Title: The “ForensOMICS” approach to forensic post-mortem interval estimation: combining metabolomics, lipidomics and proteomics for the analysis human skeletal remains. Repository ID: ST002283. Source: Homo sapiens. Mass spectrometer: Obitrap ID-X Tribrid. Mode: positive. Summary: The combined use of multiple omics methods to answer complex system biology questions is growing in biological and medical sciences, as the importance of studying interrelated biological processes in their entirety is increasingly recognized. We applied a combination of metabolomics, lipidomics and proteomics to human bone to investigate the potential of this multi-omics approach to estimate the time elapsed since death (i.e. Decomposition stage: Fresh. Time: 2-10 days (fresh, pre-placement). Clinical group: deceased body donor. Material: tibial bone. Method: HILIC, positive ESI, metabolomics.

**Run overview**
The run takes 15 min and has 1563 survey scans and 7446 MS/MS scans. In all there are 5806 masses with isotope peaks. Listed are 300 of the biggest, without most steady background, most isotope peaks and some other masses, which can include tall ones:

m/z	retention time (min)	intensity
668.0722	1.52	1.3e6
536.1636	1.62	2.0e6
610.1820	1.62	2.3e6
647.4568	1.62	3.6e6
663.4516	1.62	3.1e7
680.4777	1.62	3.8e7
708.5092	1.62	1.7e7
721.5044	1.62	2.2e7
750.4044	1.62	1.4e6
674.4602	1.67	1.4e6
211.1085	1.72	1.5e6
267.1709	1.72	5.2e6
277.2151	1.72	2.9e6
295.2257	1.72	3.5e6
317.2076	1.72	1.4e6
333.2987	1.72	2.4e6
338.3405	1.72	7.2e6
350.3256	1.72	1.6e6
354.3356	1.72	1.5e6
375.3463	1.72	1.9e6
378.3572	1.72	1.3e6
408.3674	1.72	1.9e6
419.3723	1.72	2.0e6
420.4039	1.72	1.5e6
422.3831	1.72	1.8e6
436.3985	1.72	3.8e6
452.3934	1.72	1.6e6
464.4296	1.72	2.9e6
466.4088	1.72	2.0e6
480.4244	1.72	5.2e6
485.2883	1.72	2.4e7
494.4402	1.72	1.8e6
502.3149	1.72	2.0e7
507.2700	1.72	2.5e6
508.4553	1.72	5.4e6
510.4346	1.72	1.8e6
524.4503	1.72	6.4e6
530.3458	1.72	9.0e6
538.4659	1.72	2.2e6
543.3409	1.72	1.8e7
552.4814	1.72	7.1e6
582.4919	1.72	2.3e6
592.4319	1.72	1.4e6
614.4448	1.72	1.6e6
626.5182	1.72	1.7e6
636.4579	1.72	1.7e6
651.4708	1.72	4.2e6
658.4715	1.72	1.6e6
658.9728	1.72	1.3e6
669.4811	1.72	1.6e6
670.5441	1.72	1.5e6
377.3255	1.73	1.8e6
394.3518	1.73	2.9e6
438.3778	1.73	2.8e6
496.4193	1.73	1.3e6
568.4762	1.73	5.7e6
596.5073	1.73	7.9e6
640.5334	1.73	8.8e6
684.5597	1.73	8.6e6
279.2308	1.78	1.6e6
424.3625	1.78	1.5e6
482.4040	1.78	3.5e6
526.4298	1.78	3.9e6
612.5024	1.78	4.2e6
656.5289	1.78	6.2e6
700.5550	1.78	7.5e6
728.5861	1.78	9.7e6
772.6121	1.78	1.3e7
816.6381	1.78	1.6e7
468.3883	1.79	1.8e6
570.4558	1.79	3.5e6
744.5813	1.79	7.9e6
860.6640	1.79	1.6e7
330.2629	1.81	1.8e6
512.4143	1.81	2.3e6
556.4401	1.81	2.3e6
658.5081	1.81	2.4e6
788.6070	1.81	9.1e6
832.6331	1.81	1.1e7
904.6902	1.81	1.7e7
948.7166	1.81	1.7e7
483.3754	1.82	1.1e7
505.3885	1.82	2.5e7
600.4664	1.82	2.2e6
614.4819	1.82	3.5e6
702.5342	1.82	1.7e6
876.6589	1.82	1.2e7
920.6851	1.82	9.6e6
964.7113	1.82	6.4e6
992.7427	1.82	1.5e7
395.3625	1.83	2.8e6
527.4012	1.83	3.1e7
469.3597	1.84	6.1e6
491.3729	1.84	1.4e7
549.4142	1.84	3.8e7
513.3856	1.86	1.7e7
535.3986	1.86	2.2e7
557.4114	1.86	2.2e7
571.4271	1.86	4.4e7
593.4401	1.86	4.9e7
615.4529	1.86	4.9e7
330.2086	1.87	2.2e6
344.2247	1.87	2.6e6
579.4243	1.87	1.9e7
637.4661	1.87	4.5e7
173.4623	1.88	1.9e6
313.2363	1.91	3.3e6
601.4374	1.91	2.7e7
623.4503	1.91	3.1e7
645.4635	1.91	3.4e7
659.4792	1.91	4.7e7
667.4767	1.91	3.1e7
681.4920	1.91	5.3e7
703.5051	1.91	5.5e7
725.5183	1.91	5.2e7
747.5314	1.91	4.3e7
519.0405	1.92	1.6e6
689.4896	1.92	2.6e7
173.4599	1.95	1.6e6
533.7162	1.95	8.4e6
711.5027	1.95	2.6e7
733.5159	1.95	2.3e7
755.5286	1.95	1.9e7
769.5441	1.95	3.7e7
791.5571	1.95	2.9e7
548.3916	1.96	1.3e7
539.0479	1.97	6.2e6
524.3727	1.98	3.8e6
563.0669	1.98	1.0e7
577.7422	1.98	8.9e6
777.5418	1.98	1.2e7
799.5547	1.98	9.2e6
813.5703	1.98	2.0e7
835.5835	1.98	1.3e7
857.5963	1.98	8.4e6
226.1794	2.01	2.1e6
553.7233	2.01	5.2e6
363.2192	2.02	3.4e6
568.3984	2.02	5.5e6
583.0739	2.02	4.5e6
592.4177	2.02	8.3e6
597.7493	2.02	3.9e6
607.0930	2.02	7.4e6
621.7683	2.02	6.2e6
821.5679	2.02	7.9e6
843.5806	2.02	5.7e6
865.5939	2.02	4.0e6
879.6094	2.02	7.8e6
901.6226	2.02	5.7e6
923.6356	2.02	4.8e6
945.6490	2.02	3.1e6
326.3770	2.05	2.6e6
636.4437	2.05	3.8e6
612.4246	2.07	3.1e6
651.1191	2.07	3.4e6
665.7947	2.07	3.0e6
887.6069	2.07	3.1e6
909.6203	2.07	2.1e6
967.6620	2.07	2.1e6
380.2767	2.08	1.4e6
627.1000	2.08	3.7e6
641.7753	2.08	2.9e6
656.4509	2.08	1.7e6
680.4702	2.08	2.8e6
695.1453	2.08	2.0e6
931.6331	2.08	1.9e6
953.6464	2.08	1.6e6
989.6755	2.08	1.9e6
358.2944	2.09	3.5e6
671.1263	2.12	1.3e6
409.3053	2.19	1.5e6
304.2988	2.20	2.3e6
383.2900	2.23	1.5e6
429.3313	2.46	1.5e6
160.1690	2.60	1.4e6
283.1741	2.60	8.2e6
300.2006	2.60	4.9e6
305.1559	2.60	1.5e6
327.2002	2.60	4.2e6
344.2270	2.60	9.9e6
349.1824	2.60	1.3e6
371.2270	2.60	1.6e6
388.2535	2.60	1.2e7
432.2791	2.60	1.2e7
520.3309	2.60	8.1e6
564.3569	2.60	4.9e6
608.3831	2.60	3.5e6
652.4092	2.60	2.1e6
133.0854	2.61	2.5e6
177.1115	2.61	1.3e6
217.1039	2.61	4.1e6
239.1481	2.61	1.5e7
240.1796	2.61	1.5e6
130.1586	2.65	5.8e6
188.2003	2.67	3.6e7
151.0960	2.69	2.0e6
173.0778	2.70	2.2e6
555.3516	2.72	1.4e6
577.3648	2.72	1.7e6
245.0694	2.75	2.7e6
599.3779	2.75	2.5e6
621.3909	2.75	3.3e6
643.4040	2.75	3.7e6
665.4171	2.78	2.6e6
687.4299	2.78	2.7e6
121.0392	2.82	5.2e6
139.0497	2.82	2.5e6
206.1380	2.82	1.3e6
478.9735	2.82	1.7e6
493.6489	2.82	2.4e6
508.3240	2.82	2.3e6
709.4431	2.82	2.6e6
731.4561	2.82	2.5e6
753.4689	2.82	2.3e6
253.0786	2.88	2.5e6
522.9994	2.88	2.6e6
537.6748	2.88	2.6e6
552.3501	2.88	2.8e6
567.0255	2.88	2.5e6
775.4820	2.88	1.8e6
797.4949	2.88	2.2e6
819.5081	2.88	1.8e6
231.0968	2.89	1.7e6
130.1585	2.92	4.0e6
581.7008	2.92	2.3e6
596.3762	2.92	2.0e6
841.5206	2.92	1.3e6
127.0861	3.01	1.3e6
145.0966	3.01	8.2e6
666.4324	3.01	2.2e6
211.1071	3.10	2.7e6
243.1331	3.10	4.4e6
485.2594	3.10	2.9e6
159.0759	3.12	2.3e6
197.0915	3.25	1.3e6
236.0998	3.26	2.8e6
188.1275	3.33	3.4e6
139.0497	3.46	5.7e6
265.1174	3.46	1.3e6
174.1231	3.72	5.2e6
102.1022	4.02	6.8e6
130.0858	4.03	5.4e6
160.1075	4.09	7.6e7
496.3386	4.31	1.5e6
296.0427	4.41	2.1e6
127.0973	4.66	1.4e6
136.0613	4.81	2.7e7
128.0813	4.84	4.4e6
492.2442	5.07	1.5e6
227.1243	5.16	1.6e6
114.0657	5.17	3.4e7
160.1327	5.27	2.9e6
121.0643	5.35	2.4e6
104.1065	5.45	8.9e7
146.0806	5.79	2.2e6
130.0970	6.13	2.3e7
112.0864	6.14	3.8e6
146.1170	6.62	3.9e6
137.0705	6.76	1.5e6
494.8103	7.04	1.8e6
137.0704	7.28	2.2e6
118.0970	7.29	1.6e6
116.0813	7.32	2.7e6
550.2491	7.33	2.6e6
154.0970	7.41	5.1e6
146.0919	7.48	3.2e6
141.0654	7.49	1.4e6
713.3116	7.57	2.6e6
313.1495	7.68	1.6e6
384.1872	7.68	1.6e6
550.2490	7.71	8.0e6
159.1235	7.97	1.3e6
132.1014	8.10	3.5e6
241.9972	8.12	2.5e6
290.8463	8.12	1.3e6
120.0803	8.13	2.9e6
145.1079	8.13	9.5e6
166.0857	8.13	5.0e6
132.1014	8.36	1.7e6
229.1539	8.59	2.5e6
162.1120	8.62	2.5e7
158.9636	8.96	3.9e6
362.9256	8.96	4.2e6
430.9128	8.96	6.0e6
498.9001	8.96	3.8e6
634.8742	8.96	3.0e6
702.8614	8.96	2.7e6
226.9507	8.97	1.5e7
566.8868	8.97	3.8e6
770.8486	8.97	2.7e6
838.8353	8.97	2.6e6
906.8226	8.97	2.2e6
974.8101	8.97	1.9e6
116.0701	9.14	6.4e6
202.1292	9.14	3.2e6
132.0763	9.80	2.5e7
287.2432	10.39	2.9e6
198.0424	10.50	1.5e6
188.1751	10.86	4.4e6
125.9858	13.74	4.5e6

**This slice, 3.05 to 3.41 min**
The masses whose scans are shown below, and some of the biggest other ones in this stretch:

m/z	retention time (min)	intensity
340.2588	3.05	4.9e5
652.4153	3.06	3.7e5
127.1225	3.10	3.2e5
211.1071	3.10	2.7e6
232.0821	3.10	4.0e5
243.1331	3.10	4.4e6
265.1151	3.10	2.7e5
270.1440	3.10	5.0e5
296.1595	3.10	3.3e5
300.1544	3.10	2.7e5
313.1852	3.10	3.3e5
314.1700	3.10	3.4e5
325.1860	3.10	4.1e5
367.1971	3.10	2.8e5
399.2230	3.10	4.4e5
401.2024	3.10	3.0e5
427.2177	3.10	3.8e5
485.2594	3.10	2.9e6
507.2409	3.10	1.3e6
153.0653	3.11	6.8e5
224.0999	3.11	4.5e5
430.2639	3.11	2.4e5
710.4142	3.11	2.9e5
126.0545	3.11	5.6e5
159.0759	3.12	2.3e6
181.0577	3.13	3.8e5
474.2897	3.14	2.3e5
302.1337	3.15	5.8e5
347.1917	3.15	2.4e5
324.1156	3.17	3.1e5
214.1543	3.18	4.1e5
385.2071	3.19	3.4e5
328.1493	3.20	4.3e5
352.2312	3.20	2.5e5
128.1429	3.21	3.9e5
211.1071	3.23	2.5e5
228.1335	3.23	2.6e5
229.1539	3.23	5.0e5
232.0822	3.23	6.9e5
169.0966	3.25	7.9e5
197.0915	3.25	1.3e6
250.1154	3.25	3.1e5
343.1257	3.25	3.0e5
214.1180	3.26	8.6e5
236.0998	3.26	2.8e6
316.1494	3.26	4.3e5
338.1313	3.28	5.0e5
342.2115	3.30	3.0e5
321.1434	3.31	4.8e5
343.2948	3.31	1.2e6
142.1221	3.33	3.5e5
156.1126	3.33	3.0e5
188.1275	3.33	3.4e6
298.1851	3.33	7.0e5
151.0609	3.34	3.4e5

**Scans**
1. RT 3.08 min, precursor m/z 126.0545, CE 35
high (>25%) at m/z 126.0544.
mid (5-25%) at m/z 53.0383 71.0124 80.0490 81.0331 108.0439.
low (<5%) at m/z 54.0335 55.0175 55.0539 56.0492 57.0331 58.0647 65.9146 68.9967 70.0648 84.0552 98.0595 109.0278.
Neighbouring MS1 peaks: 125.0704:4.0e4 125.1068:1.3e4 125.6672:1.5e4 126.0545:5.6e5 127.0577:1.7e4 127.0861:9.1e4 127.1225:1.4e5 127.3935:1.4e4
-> The ion is C6H8NO2+. May be an in-source fragment. Confidence 1.00.

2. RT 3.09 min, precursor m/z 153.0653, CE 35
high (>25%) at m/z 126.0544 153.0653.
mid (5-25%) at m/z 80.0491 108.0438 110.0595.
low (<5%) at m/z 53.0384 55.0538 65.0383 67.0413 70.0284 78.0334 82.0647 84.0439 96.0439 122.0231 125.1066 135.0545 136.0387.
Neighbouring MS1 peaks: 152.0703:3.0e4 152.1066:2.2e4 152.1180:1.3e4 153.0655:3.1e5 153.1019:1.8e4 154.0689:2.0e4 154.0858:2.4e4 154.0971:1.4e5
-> The ion is C7H9N2O2+. Confidence 1.00. Class: Pyridines and derivatives.

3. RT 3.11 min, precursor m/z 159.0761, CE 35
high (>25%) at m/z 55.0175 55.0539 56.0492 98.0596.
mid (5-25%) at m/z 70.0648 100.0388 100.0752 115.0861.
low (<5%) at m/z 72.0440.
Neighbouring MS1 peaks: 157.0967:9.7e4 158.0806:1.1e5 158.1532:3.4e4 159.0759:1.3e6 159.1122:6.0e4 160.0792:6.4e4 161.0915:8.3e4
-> Assigned ions: 98.0596 C5H8NO+, 56.0492 C3H6N+, 55.0539 C4H7+, 55.0175 C3H3O+. The ion is C6H11N2O3+. Confidence 0.99.
Possible structures for C6H10N2O3 [M+H]+ (probability): (5-oxopyrrolidin-2-yl)methylcarbamic acid, O=C(O)NCC1CCC(=O)N1: 0.08; 3-(2-oxo-1,3-oxazolidin-5-yl)propanamide, NC(=O)CCC1CNC(=O)O1: 0.05; (6-oxopiperidin-3-yl)carbamic acid, O=C(O)NC1CCC(=O)NC1: 0.03; something else: 0.84

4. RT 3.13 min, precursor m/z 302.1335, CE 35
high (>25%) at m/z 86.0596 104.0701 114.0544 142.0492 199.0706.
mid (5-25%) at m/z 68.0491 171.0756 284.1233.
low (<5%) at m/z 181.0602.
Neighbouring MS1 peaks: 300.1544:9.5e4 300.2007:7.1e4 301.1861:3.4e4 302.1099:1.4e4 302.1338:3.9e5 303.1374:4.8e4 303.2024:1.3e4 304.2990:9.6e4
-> The ion is C12H20N3O6+. Confidence 0.98. Class: Carboxylic acids and derivatives.

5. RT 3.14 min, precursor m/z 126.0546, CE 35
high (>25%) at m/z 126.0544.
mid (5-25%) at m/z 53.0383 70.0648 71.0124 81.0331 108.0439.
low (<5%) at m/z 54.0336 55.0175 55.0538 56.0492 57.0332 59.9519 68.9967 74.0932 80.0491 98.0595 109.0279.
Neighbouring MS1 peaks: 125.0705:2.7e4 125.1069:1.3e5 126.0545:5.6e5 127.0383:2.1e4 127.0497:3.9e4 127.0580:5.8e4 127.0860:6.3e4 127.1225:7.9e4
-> Assigned product ions: 108.0439 C6H6NO+, 71.0124 C3H3O2+, 53.0383 C4H5+. The ion is C6H8NO2+. May be an in-source fragment. Confidence 1.00.

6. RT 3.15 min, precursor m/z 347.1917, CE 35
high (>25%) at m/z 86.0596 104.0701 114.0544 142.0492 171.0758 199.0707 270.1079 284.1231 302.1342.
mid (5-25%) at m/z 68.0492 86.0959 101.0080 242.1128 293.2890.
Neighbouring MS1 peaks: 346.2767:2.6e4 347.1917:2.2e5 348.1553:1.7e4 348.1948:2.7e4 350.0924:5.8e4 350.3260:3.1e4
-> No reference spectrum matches. Formula: undetermined. Precursor loses C2H7N to 302.1342.

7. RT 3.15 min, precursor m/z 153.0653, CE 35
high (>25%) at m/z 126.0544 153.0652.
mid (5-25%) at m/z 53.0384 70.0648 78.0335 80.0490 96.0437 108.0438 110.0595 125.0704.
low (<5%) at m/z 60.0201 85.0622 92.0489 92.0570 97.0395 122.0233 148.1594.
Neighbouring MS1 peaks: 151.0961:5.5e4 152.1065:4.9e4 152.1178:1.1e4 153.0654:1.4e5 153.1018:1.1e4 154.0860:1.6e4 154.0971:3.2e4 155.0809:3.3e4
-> Peaks explained: 126.0544 C6H8NO2+, 110.0595 C6H8NO+. The ion is C7H9N2O2+. Confidence 1.00. Class: Pyridines and derivatives.

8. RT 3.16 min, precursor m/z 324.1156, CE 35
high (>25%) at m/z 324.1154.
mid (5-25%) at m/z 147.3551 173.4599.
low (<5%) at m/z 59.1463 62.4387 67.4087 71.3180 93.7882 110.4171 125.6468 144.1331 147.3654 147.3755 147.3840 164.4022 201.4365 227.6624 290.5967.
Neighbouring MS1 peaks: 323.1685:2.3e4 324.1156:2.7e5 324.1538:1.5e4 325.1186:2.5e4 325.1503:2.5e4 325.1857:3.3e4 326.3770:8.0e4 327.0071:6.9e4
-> The ion is C12H19N3NaO6+. Another ion of the same compound would help confirm this.

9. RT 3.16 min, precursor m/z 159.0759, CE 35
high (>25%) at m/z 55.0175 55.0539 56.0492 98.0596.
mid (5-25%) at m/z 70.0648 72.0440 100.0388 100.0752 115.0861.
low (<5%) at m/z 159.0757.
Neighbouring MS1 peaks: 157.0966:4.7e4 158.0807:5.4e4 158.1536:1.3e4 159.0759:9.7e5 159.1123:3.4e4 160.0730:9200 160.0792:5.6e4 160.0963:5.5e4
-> Assigned ions: 98.0596 C5H8NO+, 56.0492 C3H6N+, 55.0175 C3H3O+. The ion is C6H11N2O3+. Confidence 0.99.
Possible structures for C6H10N2O3 [M+H]+ (probability): (5-oxopyrrolidin-2-yl)methylcarbamic acid, O=C(O)NCC1CCC(=O)N1: 0.08; 3-(2-oxo-1,3-oxazolidin-5-yl)propanamide, NC(=O)CCC1CNC(=O)O1: 0.05; (6-oxopiperidin-3-yl)carbamic acid, O=C(O)NC1CCC(=O)NC1: 0.03; something else: 0.84

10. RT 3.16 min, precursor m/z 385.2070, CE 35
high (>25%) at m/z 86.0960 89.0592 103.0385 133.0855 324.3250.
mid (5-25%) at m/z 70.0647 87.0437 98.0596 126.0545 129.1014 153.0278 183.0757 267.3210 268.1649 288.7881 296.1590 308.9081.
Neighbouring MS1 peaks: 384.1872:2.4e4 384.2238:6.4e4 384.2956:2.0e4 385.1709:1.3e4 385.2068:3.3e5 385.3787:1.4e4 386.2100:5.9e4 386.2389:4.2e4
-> Ion C17H29N4O6+, likely [M+H]+ of C17H28N4O6; structure open. Another ion of the same compound would help confirm this. Confidence 0.73.

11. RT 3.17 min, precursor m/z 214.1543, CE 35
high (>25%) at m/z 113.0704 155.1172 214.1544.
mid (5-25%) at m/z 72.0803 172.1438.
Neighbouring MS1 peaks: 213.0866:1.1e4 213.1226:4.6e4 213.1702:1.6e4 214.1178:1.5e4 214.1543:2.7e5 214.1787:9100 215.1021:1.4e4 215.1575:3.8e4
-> Fragment formulas: 172.1438 C8H18N3O+, 155.1172 C8H15N2O+, 113.0704 C5H9N2O+, 72.0803 C4H10N+. The ion is C10H20N3O2+. Confidence 1.00.

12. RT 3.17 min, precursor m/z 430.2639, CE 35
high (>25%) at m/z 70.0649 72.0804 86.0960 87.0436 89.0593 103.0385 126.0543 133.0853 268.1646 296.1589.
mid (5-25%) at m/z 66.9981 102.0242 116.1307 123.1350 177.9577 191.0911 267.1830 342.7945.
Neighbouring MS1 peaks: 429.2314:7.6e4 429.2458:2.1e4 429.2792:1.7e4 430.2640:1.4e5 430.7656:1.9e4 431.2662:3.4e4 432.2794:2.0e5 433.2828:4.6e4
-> The ion is C18H40NO10+. A better scan would help confirm this. Confidence 0.95.

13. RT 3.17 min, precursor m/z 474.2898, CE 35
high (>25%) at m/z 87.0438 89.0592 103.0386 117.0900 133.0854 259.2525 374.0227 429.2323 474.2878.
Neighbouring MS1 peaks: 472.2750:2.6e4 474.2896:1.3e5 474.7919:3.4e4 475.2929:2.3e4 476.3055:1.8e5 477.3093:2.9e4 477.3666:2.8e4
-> Ion C20H44NO11+, likely [M+NH4]+ of C20H40O11; structure open. Confidence 0.95.
Possible structures for C20H40O11 [M+NH4]+ (probability): CCOC(=O)COCCOCCOCCOCCOCCOCCOCCOCCO (in silico): 0.13; COC(=O)CCOCCOCCOCCOCCOCCOCCOCCOCCO: 0.06; something else: 0.81

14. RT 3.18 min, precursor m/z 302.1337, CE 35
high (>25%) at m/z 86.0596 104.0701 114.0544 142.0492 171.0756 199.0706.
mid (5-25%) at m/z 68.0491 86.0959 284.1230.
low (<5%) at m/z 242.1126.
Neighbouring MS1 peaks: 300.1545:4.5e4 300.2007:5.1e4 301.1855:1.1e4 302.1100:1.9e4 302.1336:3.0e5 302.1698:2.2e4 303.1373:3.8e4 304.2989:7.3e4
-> The ion is C12H20N3O6+. Confidence 0.98. Class: Carboxylic acids and derivatives.

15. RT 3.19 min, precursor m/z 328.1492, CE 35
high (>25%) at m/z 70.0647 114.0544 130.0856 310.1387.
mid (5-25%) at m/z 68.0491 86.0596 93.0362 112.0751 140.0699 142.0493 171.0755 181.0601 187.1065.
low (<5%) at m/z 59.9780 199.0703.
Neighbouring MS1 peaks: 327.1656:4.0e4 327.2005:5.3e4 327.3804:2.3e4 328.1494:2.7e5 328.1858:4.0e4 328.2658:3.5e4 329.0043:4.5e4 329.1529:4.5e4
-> Ion C14H22N3O6+, likely [M+H]+ of C14H21N3O6; structure open. Confidence 0.95. Class: Carboxylic acids and derivatives.
Possible structures for C14H21N3O6 [M+H]+ (probability): COC(=O)C1CCCN1C(=O)CNC(=O)C1CC(O)CN1C=O (in silico): 0.11; something else: 0.89

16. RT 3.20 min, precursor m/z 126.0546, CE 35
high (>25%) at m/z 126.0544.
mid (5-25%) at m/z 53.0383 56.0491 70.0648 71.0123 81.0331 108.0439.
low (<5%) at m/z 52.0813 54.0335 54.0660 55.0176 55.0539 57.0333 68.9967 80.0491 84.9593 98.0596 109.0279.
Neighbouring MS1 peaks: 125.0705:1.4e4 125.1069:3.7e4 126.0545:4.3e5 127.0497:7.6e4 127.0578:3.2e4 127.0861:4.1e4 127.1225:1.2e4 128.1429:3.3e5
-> Fragment formulas: 70.0648 C4H8N+, 53.0383 C4H5+. The ion is C6H8NO2+. Confidence 1.00.

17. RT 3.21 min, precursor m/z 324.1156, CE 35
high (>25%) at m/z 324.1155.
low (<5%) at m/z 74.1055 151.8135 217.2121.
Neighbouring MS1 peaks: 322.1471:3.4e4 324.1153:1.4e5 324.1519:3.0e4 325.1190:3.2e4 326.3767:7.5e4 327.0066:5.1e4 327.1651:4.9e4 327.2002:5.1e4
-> The ion is C12H19N3NaO6+. Another ion of the same compound would help confirm this.

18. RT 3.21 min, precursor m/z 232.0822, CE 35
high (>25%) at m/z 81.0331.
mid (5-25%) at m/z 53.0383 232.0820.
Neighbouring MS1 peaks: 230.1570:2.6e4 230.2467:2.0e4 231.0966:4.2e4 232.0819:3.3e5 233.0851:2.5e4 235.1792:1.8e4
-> Ion C10H10N5O2+, likely [M+H]+ of C10H9N5O2; structure open. Confidence 0.89.

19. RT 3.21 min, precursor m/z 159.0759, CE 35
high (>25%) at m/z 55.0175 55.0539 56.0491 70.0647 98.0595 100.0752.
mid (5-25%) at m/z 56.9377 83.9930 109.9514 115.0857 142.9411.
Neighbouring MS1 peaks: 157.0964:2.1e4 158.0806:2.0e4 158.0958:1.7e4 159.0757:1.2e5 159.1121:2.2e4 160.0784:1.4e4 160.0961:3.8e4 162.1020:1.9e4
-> The ion is C6H11N2O3+. Confidence 0.99.
Possible structures for C6H10N2O3 [M+H]+ (probability): (5-oxopyrrolidin-2-yl)methylcarbamic acid, O=C(O)NCC1CCC(=O)N1: 0.08; 3-(2-oxo-1,3-oxazolidin-5-yl)propanamide, NC(=O)CCC1CNC(=O)O1: 0.05; (6-oxopiperidin-3-yl)carbamic acid, O=C(O)NC1CCC(=O)NC1: 0.03; something else: 0.84

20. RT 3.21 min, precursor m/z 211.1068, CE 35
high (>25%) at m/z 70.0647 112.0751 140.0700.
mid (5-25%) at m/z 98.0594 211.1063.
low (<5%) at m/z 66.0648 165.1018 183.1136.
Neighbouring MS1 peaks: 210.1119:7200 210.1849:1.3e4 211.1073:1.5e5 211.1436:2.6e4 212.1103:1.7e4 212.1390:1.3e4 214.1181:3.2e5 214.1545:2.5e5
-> The ion is C10H15N2O3+. Confidence 0.99. Class: Carboxylic acids and derivatives.
Possible structures for C10H16N2O4 [M+H-H2O]+ (probability): CC(=O)N1CCCC1C(=O)NC(C)C(=O)O (in silico): 0.15; something else: 0.85

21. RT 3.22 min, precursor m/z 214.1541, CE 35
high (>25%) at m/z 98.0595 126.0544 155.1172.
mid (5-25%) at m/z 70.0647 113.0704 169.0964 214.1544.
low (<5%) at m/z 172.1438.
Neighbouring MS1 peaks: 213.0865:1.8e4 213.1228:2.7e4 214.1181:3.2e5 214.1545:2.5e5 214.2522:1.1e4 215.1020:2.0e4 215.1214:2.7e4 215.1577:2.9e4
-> Ion C10H20N3O2+, likely [M+H]+ of C10H19N3O2; structure open. Confidence 0.93. Class: Carboxylic acids and derivatives.
Possible structures for C10H19N3O2 [M+H]+ (probability): NCCCCNC(=O)C1CCCN1C=O (in silico): 0.19; CN(C)CCNC(=O)CN1CCCC1=O: 0.06; NCCCCNC(=O)CN1CCCC1=O (in silico): 0.03; something else: 0.72

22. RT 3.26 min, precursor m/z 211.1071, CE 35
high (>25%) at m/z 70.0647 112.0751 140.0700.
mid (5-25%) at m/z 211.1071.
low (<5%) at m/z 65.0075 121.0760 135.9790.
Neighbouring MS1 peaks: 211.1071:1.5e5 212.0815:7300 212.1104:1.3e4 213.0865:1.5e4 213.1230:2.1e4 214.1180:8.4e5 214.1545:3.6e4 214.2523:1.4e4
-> Fragments: 140.0700 C7H10NO2+, 121.0760 C7H9N2+, 112.0751 C6H10NO+, 70.0647 C4H8N+. The ion is C10H15N2O3+. Confidence 0.99. Class: Carboxylic acids and derivatives.
Possible structures for C10H16N2O4 [M+H-H2O]+ (probability): CC(=O)N1CCCC1C(=O)NC(C)C(=O)O (in silico): 0.15; something else: 0.85

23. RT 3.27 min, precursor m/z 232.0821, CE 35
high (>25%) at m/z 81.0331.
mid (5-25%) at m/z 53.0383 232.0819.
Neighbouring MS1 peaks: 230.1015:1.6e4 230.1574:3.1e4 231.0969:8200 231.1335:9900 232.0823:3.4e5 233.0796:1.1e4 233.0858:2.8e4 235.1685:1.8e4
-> Peaks explained: 81.0331 C5H5O+, 53.0383 C4H5+. Ion C10H10N5O2+, likely [M+H]+ of C10H9N5O2; structure open. Confidence 0.89.

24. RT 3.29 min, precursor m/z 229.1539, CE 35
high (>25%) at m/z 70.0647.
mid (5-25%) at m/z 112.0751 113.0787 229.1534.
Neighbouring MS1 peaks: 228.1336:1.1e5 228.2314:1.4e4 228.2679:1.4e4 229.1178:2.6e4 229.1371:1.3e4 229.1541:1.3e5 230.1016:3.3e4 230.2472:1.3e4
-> Assigned ions: 112.0751 C6H10NO+, 70.0647 C4H8N+. Ion formula probably C11H21N2O3+. Confidence 0.85.

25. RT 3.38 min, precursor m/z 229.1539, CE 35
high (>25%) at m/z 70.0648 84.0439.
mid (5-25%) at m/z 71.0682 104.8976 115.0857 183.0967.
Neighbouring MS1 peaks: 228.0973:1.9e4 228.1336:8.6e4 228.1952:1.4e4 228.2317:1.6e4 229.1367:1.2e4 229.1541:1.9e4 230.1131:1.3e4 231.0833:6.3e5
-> Fragment formulas: 115.0857 C5H11N2O+, 84.0439 C4H6NO+, 70.0648 C4H8N+. Ion formula probably C11H21N2O3+. Confidence 0.74. Class: Carboxylic acids and derivatives.
Possible structures for C11H20N2O3 [M+H]+ (probability): Pro-ile, CCC(C)C(NC(=O)C1CCCN1)C(=O)O: 0.49; something else: 0.51

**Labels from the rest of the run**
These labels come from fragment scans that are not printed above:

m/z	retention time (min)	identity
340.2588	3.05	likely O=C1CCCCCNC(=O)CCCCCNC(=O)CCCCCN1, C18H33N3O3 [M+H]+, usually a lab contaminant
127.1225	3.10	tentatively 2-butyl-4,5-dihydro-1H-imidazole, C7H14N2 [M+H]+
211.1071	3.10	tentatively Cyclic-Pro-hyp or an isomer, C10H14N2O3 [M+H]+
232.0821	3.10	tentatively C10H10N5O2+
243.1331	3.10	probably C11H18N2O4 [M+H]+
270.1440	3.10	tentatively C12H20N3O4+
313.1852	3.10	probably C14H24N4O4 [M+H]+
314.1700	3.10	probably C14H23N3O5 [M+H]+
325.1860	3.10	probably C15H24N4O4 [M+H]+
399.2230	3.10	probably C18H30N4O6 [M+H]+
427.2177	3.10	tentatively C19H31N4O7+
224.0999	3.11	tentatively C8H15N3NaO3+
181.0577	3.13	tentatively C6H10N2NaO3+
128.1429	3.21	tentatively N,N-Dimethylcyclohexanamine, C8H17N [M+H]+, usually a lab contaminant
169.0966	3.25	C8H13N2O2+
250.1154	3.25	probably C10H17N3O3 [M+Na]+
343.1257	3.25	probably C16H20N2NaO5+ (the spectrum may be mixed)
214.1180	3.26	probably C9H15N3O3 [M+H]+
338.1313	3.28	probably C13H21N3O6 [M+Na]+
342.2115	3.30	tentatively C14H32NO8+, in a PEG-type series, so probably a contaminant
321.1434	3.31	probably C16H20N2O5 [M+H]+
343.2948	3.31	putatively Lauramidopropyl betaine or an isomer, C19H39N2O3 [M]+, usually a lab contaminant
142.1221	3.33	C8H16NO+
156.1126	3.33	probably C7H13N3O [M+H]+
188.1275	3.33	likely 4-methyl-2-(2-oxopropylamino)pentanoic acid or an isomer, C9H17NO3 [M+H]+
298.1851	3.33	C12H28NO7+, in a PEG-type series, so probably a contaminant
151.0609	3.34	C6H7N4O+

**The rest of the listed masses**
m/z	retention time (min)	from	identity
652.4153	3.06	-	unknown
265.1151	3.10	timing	probably [M+Na]+ of the molecule that gives 243.1331 (C11H18N2O4)
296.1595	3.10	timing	probably [M+H-H2O]+ of the molecule that gives 314.1700 (C14H23N3O5)
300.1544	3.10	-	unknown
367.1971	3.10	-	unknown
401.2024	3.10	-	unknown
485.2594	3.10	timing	probably [2M+H]+ of the molecule that gives 243.1331 (C11H18N2O4)
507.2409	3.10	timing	probably [2M+Na]+ of the molecule that gives 243.1331 (C11H18N2O4)
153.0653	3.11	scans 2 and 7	C7H9N2O2+
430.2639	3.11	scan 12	probably C18H40NO10+, in a PEG-type series, so probably a contaminant
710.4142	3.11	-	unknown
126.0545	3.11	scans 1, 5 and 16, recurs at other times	C6H8NO2+ (perhaps background, or a peak's tail)
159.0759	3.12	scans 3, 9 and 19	C6H11N2O3+
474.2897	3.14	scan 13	probably C20H40O11 [M+NH4]+, in a PEG-type series, so probably a contaminant
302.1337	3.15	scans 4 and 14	C12H20N3O6+
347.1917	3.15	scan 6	unknown
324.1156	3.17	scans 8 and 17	probably C12H19N3NaO6+
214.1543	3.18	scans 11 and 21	probably C10H19N3O2 [M+H]+
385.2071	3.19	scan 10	probably C17H28N4O6 [M+H]+
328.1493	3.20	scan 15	probably C14H21N3O6 [M+H]+
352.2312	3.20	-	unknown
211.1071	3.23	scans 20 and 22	C10H15N2O3+
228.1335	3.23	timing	probably [M+H]+ of the molecule that gives 250.1154 (C10H17N3O3)
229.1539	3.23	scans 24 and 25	tentatively C11H21N2O3+
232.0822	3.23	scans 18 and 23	probably C10H9N5O2 [M+H]+
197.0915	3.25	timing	probably [M+H-NH3]+ of the molecule that gives 214.1180 (C9H15N3O3)
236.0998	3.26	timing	probably [M+Na]+ of the molecule that gives 214.1180 (C9H15N3O3)
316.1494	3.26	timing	probably [M+H]+ of the molecule that gives 338.1313 (C13H21N3O6)

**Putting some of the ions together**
- At 3.10 min, 4 masses probably come from one molecule, C11H18N2O4: 243.1331 [M+H]+, 265.1151 [M+Na]+, 485.2594 [2M+H]+ and 507.2409 [2M+Na]+.
- At 3.10 min, 2 masses probably come from one molecule, C14H23N3O5: 314.1700 [M+H]+ and 296.1595 [M+H-H2O]+.
- At 3.25 min, 2 masses probably come from one molecule, C10H17N3O3: 250.1154 [M+Na]+ and 228.1335 [M+H]+.
- At 3.26 min, 3 masses probably come from one molecule, C9H15N3O3: 214.1180 [M+H]+, 236.0998 [M+Na]+ and 197.0915 [M+H-NH3]+.
- At 3.28 min, 2 masses probably come from one molecule, C13H21N3O6: 338.1313 [M+Na]+ and 316.1494 [M+H]+.